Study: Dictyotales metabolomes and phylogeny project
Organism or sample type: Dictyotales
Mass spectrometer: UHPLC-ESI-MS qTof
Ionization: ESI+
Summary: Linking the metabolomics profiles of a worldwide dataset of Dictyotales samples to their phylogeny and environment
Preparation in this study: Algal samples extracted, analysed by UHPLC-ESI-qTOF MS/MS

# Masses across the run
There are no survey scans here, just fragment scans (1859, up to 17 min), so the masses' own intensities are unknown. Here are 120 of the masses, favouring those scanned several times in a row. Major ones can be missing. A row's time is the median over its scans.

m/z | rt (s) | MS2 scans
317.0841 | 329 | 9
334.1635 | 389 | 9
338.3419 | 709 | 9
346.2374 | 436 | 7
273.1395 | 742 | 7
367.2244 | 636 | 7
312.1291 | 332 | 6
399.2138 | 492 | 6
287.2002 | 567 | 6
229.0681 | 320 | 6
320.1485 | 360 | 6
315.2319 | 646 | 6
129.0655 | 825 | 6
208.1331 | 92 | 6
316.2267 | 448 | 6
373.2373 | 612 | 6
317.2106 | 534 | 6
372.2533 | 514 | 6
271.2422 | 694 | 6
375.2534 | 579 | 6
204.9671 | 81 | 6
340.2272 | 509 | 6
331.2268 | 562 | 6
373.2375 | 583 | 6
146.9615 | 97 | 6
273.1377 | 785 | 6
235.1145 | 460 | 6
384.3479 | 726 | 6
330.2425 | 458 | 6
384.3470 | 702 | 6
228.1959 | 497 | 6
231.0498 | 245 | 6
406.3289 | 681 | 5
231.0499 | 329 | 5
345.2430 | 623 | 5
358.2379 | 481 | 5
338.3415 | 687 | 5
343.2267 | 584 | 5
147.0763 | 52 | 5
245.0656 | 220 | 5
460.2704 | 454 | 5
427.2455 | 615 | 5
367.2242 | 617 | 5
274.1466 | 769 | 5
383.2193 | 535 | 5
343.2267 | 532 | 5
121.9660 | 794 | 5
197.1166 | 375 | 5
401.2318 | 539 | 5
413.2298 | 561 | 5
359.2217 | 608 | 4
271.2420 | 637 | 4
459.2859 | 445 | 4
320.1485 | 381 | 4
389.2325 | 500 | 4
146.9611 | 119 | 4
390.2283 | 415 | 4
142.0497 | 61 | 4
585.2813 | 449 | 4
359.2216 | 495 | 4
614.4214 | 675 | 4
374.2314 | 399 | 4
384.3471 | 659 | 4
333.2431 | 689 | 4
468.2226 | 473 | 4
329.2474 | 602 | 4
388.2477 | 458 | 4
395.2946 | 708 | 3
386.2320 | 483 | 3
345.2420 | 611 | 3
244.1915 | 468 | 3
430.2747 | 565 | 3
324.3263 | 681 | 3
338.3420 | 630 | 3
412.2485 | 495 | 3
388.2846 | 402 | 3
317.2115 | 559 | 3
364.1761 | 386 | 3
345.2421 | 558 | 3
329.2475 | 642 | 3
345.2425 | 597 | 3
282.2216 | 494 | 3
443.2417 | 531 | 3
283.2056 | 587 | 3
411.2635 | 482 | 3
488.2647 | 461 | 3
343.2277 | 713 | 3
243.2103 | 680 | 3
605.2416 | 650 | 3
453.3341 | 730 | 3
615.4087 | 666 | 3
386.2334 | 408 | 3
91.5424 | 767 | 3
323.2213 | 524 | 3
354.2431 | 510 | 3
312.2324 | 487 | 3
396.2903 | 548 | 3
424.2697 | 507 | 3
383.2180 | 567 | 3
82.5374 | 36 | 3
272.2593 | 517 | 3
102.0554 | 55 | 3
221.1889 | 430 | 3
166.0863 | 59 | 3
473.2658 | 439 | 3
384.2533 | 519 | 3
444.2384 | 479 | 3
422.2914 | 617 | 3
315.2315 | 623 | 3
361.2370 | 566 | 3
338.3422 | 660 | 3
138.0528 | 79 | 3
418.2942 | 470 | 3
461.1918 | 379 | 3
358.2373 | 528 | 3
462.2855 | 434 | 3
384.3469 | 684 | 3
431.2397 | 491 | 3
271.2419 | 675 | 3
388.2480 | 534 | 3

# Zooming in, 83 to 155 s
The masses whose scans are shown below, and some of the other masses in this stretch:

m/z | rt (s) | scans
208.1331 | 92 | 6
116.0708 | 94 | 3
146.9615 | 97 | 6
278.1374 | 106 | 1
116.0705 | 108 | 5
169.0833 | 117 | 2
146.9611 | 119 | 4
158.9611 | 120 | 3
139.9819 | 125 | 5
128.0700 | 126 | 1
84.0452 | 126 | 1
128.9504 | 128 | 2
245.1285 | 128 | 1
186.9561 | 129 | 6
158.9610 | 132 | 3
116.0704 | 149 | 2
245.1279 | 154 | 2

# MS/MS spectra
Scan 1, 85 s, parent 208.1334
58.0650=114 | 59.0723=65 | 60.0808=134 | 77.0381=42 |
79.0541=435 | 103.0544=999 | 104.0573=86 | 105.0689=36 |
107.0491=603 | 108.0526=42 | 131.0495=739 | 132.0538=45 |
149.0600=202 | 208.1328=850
Peaks explained: 131.0495 C9H7O+, 107.0491 C7H7O+, 103.0544 C8H7+. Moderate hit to Phenylalanine betaine, C[N+](C)(C)C(Cc1ccccc1)C(=O)[O-]; C12H17NO2 as [M+H]+. The formula is firmer than the structure. Belongs to Organic acids and derivatives / Carboxylic acids and derivatives.

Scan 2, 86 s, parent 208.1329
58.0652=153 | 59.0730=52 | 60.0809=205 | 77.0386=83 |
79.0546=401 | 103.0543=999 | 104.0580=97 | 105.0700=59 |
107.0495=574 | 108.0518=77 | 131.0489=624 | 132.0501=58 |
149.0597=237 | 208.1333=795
Fragment formulas: 131.0489 C9H7O+, 107.0495 C7H7O+, 103.0543 C8H7+, 79.0546 C6H7+. Level 3: C12H17NO2 | [M+H]+ | Phenylalanine betaine or isomer | C[N+](C)(C)C(Cc1ccccc1)C(=O)[O-]. Compound class: Organic acids and derivatives / Carboxylic acids and derivatives.

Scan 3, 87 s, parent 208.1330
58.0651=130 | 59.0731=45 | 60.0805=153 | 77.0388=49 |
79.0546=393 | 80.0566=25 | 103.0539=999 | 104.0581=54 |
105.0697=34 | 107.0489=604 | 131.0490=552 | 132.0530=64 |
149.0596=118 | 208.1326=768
Diagnostic: 60.0805 protonated trimethylamine. C12H17NO2, [M+H]+: Phenylalanine betaine or an isomer (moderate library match). C[N+](C)(C)C(Cc1ccccc1)C(=O)[O-]. (Carboxylic acids and derivatives)

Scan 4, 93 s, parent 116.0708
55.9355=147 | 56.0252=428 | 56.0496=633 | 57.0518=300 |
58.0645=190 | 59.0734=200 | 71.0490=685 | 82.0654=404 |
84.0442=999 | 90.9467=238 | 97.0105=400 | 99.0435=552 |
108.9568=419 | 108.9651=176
Likely formula C5H9NO2 ([M+H]+, ion C5H10NO2+).
Structure candidates for C5H9NO2 [M+H]+, most likely first: 2-methoxy-3,4-dihydro-2H-pyrrol-5-ol, COC1CCC(O)=N1 0.05; methyl (E)-4-aminobut-2-enoate, COC(=O)C=CCN 0.05; none of these 0.90

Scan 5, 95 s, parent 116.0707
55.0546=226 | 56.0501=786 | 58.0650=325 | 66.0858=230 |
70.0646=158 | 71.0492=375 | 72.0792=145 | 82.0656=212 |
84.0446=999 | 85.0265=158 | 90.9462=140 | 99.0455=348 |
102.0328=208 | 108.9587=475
Assigned ions: 84.0446 C4H6NO+, 71.0492 C4H7O+, 58.0650 C3H8N+, 56.0501 C3H6N+. Likely formula C5H9NO2 ([M+H]+, ion C5H10NO2+).
Structure candidates for C5H9NO2 [M+H]+, most likely first: 2-methoxy-3,4-dihydro-2H-pyrrol-5-ol, COC1CCC(O)=N1 0.05; methyl (E)-4-aminobut-2-enoate, COC(=O)C=CCN 0.05; none of these 0.90

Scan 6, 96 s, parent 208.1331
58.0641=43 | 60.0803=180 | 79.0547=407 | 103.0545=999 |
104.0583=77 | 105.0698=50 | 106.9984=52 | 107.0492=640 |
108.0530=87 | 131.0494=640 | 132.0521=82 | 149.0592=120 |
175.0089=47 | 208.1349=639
Assigned ions: 107.0492 C7H7O+, 103.0545 C8H7+. [M+H]+ of C12H17NO2. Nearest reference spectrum Phenylalanine betaine, C[N+](C)(C)C(Cc1ccccc1)C(=O)[O-]; the fit is partial, so an isomer is as likely. Belongs to Organic acids and derivatives > Carboxylic acids and derivatives.

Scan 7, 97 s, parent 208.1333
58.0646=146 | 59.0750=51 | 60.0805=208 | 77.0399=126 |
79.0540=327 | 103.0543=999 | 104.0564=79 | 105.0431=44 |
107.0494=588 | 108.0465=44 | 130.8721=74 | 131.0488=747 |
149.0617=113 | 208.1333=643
Fragments: 131.0488 C9H7O+, 107.0494 C7H7O+, 103.0543 C8H7+, 79.0540 C6H7+. Formula C12H17NO2, ion [M+H]+. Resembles Phenylalanine betaine (C[N+](C)(C)C(Cc1ccccc1)C(=O)[O-]) but not peak for peak; possibly an isomer. Class: Organic acids and derivatives / Carboxylic acids and derivatives.

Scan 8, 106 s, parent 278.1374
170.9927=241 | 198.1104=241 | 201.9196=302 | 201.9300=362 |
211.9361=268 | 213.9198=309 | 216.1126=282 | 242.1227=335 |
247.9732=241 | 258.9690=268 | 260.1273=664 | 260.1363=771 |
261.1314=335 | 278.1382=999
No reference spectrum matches. No formula scored well. Losses from the precursor: H2O to 260.1273.

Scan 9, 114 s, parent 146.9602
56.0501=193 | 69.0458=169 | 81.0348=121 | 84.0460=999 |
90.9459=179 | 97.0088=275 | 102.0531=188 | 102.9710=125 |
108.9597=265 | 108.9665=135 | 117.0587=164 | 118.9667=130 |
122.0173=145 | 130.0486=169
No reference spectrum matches. No formula scored well. Losses from the precursor: CO to 118.9667, CO2 to 102.9710.

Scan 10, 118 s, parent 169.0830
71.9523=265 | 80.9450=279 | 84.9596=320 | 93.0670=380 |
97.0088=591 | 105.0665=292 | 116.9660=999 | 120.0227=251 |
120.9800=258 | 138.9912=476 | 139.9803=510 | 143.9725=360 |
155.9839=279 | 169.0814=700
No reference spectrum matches. No formula scored well. Losses from the precursor: CH2O2 + H2O to 105.0665.

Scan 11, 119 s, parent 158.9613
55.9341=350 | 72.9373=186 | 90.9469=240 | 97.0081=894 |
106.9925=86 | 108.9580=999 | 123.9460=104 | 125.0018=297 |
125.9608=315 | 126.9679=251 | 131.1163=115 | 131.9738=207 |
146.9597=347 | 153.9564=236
Likely salt cluster ion.

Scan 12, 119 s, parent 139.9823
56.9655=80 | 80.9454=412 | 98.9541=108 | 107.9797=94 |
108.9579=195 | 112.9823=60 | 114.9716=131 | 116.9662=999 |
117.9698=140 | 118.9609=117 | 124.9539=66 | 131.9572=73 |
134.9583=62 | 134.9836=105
Likely inorganic or metal-containing ion.

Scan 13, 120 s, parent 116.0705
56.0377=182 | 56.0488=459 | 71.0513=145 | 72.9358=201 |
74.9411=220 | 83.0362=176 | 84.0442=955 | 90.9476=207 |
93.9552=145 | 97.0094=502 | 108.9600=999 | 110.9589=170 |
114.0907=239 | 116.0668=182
Assigned product ions: 84.0442 C4H6NO+, 56.0488 C3H6N+. Likely formula C5H9NO2 ([M+H]+, ion C5H10NO2+). Some main peaks are unassigned, so the spectrum may be mixed.

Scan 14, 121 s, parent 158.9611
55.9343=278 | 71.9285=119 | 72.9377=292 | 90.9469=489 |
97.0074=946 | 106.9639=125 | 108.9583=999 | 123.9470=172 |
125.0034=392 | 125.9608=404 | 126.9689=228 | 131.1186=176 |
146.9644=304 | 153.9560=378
Likely inorganic or metal-containing ion.

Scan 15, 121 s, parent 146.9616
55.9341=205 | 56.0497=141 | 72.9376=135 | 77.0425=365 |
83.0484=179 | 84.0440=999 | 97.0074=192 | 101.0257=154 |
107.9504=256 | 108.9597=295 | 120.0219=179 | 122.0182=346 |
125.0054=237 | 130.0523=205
Best ion formula, uncertain: C2H5Cl2O3+. This ion alone may not settle the call. Some main peaks are unassigned, so the spectrum may be mixed.

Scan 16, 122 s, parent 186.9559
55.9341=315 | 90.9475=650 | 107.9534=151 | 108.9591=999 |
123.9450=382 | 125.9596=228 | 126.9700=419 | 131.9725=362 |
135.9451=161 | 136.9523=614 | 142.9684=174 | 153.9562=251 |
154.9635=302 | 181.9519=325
Likely inorganic or metal-containing ion.

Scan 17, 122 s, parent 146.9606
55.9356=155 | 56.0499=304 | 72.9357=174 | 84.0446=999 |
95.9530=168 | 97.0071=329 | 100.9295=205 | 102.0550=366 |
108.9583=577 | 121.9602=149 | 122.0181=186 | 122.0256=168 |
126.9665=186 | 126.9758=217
Best ion formula, uncertain: C2H5Cl2O3+. This ion alone may not settle the call. Some main peaks are unassigned, so the spectrum may be mixed.

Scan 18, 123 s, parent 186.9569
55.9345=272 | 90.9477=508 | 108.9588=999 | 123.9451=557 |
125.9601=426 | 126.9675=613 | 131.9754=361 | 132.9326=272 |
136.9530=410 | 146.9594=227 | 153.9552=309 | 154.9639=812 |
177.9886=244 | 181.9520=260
Likely inorganic or metal-containing ion.

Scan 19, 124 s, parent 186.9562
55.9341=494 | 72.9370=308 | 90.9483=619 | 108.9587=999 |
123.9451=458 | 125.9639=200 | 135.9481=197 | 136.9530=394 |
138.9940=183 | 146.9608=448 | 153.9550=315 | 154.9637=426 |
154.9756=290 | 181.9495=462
Likely inorganic or metal-containing ion.

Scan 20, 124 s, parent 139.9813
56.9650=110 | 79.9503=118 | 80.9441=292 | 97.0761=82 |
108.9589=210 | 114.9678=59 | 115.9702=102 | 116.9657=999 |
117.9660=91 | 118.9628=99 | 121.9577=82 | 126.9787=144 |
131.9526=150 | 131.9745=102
Likely inorganic or metal-containing ion.

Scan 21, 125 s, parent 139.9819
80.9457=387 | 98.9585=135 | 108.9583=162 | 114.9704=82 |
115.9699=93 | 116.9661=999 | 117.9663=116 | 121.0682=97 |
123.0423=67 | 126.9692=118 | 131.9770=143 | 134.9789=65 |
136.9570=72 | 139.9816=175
Likely inorganic or metal-containing ion.

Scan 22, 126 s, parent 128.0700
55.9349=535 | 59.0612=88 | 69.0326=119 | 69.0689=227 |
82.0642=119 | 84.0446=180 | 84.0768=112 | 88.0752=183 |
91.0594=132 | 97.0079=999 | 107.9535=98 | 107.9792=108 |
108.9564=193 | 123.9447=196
Assigned ions: 84.0446 C4H6NO+, 69.0689 C5H9+, 69.0326 C4H5O+. Best ion formula, uncertain: C6H10NO2+. Some main peaks are unassigned, so the spectrum may be mixed.

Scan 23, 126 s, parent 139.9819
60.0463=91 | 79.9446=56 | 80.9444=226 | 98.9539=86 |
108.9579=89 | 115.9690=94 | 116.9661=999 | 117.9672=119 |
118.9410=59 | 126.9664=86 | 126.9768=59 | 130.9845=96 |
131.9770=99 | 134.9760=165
Likely inorganic or metal-containing ion.

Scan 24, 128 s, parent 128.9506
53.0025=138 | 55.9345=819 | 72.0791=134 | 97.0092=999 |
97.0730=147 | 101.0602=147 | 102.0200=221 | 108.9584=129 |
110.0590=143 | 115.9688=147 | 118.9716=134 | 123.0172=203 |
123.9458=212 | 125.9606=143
Best ion formula, uncertain: C2H3Cl2O2+. This scan alone may not settle the call. Some main peaks are unassigned, so the spectrum may be mixed.

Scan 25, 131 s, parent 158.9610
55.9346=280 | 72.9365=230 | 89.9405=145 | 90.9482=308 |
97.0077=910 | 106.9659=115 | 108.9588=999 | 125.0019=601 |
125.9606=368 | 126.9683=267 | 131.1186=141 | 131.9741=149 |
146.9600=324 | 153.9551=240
Likely inorganic or metal-containing ion.

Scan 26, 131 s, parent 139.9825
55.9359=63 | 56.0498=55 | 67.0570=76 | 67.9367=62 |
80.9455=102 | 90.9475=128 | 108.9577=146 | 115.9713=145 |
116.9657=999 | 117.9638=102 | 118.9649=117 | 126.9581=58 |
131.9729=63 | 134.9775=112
Likely inorganic or metal-containing ion.

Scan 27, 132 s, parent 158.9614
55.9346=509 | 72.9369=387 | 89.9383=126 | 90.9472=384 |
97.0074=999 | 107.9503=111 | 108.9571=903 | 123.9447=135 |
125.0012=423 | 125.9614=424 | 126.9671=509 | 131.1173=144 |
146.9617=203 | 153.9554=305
Likely salt cluster ion.

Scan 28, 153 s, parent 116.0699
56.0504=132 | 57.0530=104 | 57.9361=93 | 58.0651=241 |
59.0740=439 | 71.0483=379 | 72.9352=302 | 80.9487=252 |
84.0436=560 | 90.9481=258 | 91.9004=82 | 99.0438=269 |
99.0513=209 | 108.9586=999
Fragment formulas: 84.0436 C4H6NO+, 71.0483 C4H7O+. Best ion formula, uncertain: C5H10NO2+. Some main peaks are unassigned, so the spectrum may be mixed.

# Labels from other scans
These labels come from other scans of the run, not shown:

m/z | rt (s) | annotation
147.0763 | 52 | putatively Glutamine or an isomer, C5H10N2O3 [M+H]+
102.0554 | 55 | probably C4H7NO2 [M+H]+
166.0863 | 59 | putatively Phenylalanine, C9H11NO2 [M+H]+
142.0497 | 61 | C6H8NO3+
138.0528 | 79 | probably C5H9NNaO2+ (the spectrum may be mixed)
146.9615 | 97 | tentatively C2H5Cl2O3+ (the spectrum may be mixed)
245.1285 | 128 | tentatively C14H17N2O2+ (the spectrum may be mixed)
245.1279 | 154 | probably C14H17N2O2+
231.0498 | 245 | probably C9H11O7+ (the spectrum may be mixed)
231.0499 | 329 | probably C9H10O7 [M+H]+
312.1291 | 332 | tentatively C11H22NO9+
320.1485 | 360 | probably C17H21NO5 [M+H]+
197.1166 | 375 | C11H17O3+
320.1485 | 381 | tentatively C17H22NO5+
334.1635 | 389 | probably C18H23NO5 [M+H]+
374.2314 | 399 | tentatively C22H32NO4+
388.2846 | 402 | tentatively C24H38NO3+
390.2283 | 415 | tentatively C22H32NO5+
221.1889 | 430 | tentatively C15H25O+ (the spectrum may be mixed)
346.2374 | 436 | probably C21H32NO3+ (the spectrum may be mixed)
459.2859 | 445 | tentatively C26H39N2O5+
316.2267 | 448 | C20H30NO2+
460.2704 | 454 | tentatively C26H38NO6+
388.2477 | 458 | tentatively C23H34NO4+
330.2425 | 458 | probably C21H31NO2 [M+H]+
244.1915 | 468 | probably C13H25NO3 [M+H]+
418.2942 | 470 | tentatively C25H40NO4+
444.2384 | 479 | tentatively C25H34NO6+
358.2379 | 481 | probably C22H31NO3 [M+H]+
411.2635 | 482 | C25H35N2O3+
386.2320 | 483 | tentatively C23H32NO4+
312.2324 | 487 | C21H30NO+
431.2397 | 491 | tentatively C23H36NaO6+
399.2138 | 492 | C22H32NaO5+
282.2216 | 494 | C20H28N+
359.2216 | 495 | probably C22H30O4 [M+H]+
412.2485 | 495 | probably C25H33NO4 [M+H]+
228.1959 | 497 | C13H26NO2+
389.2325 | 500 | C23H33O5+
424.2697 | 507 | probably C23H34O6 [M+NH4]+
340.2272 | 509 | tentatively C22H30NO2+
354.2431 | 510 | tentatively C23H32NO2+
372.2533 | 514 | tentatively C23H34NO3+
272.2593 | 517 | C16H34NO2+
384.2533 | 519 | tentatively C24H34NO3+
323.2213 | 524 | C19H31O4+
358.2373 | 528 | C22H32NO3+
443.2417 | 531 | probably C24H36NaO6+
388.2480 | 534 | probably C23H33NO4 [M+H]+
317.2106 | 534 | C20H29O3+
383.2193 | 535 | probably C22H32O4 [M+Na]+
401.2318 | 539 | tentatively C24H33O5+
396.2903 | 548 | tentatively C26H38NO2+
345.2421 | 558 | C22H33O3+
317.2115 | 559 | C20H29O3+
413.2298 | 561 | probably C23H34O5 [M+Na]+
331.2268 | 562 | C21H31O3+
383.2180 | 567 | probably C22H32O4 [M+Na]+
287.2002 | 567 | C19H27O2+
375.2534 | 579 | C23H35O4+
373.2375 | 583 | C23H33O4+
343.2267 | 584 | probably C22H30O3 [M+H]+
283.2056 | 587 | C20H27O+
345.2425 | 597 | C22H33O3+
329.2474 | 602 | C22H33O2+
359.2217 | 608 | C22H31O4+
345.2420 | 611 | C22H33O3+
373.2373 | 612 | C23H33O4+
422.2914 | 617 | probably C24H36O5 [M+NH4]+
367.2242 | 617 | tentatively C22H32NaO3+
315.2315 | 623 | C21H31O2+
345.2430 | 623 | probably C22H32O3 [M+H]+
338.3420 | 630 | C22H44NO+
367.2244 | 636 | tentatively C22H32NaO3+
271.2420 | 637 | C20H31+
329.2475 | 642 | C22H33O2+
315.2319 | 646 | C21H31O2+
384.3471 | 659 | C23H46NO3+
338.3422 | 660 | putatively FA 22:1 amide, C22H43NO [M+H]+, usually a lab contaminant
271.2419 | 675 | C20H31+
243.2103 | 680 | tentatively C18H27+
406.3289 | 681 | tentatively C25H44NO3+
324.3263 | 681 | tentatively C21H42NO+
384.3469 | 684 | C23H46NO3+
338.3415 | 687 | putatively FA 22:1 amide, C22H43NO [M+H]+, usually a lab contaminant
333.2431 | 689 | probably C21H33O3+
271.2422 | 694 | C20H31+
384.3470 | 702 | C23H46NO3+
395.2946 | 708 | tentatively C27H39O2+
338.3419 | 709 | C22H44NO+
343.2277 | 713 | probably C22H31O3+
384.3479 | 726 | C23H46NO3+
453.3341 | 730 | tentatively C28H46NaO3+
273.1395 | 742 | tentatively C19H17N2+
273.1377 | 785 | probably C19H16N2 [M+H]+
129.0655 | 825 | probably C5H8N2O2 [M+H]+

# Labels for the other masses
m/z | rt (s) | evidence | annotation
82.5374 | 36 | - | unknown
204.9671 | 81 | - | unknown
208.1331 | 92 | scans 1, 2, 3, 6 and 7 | tentatively Phenylalanine betaine or an isomer, C12H17NO2 [M+H]+
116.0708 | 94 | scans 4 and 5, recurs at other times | probably C5H9NO2 [M+H]+ (perhaps background, or a peak's tail)
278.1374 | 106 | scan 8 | unknown
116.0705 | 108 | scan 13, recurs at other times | probably C5H9NO2 [M+H]+ (the spectrum may be mixed) (perhaps background, or a peak's tail)
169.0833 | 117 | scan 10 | unknown
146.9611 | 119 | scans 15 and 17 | tentatively C2H5Cl2O3+ (the spectrum may be mixed)
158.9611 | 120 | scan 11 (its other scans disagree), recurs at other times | probably a salt cluster ion (perhaps background, or a peak's tail)
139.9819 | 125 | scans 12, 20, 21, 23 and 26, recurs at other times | probably an inorganic or metal-containing ion (perhaps background, or a peak's tail)
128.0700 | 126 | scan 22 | tentatively C6H10NO2+ (the spectrum may be mixed)
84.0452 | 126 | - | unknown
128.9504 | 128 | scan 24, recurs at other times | tentatively C2H3Cl2O2+ (the spectrum may be mixed) (perhaps background, or a peak's tail)
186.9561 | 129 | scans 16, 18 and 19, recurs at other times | probably an inorganic or metal-containing ion (perhaps background, or a peak's tail)
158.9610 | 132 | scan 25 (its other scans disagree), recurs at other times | probably an inorganic or metal-containing ion (perhaps background, or a peak's tail)
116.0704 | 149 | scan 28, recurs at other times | tentatively C5H10NO2+ (the spectrum may be mixed) (perhaps background, or a peak's tail)
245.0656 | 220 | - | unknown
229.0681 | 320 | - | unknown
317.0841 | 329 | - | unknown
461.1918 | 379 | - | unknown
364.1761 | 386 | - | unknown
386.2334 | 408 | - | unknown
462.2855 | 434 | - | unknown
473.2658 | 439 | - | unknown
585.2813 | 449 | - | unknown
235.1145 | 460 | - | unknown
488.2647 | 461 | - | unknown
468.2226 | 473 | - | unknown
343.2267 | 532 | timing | probably [M+H-H2O]+ of the molecule that gives 383.2193 (C22H32O4)
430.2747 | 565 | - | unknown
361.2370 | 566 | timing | probably [M+H]+ of the molecule that gives 383.2180 (C22H32O4)
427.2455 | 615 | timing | probably [M+Na]+ of the molecule that gives 422.2914 (C24H36O5)
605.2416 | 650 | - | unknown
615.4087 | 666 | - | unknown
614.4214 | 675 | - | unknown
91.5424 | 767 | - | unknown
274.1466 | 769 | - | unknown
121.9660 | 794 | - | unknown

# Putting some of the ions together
- At 535 s, 2 masses probably come from one molecule, C22H32O4: 383.2193 [M+Na]+ and 343.2267 [M+H-H2O]+.
- At 567 s, 2 masses probably come from one molecule, C22H32O4: 383.2180 [M+Na]+ and 361.2370 [M+H]+.
- At 617 s, 2 masses probably come from one molecule, C24H36O5: 422.2914 [M+NH4]+ and 427.2455 [M+Na]+.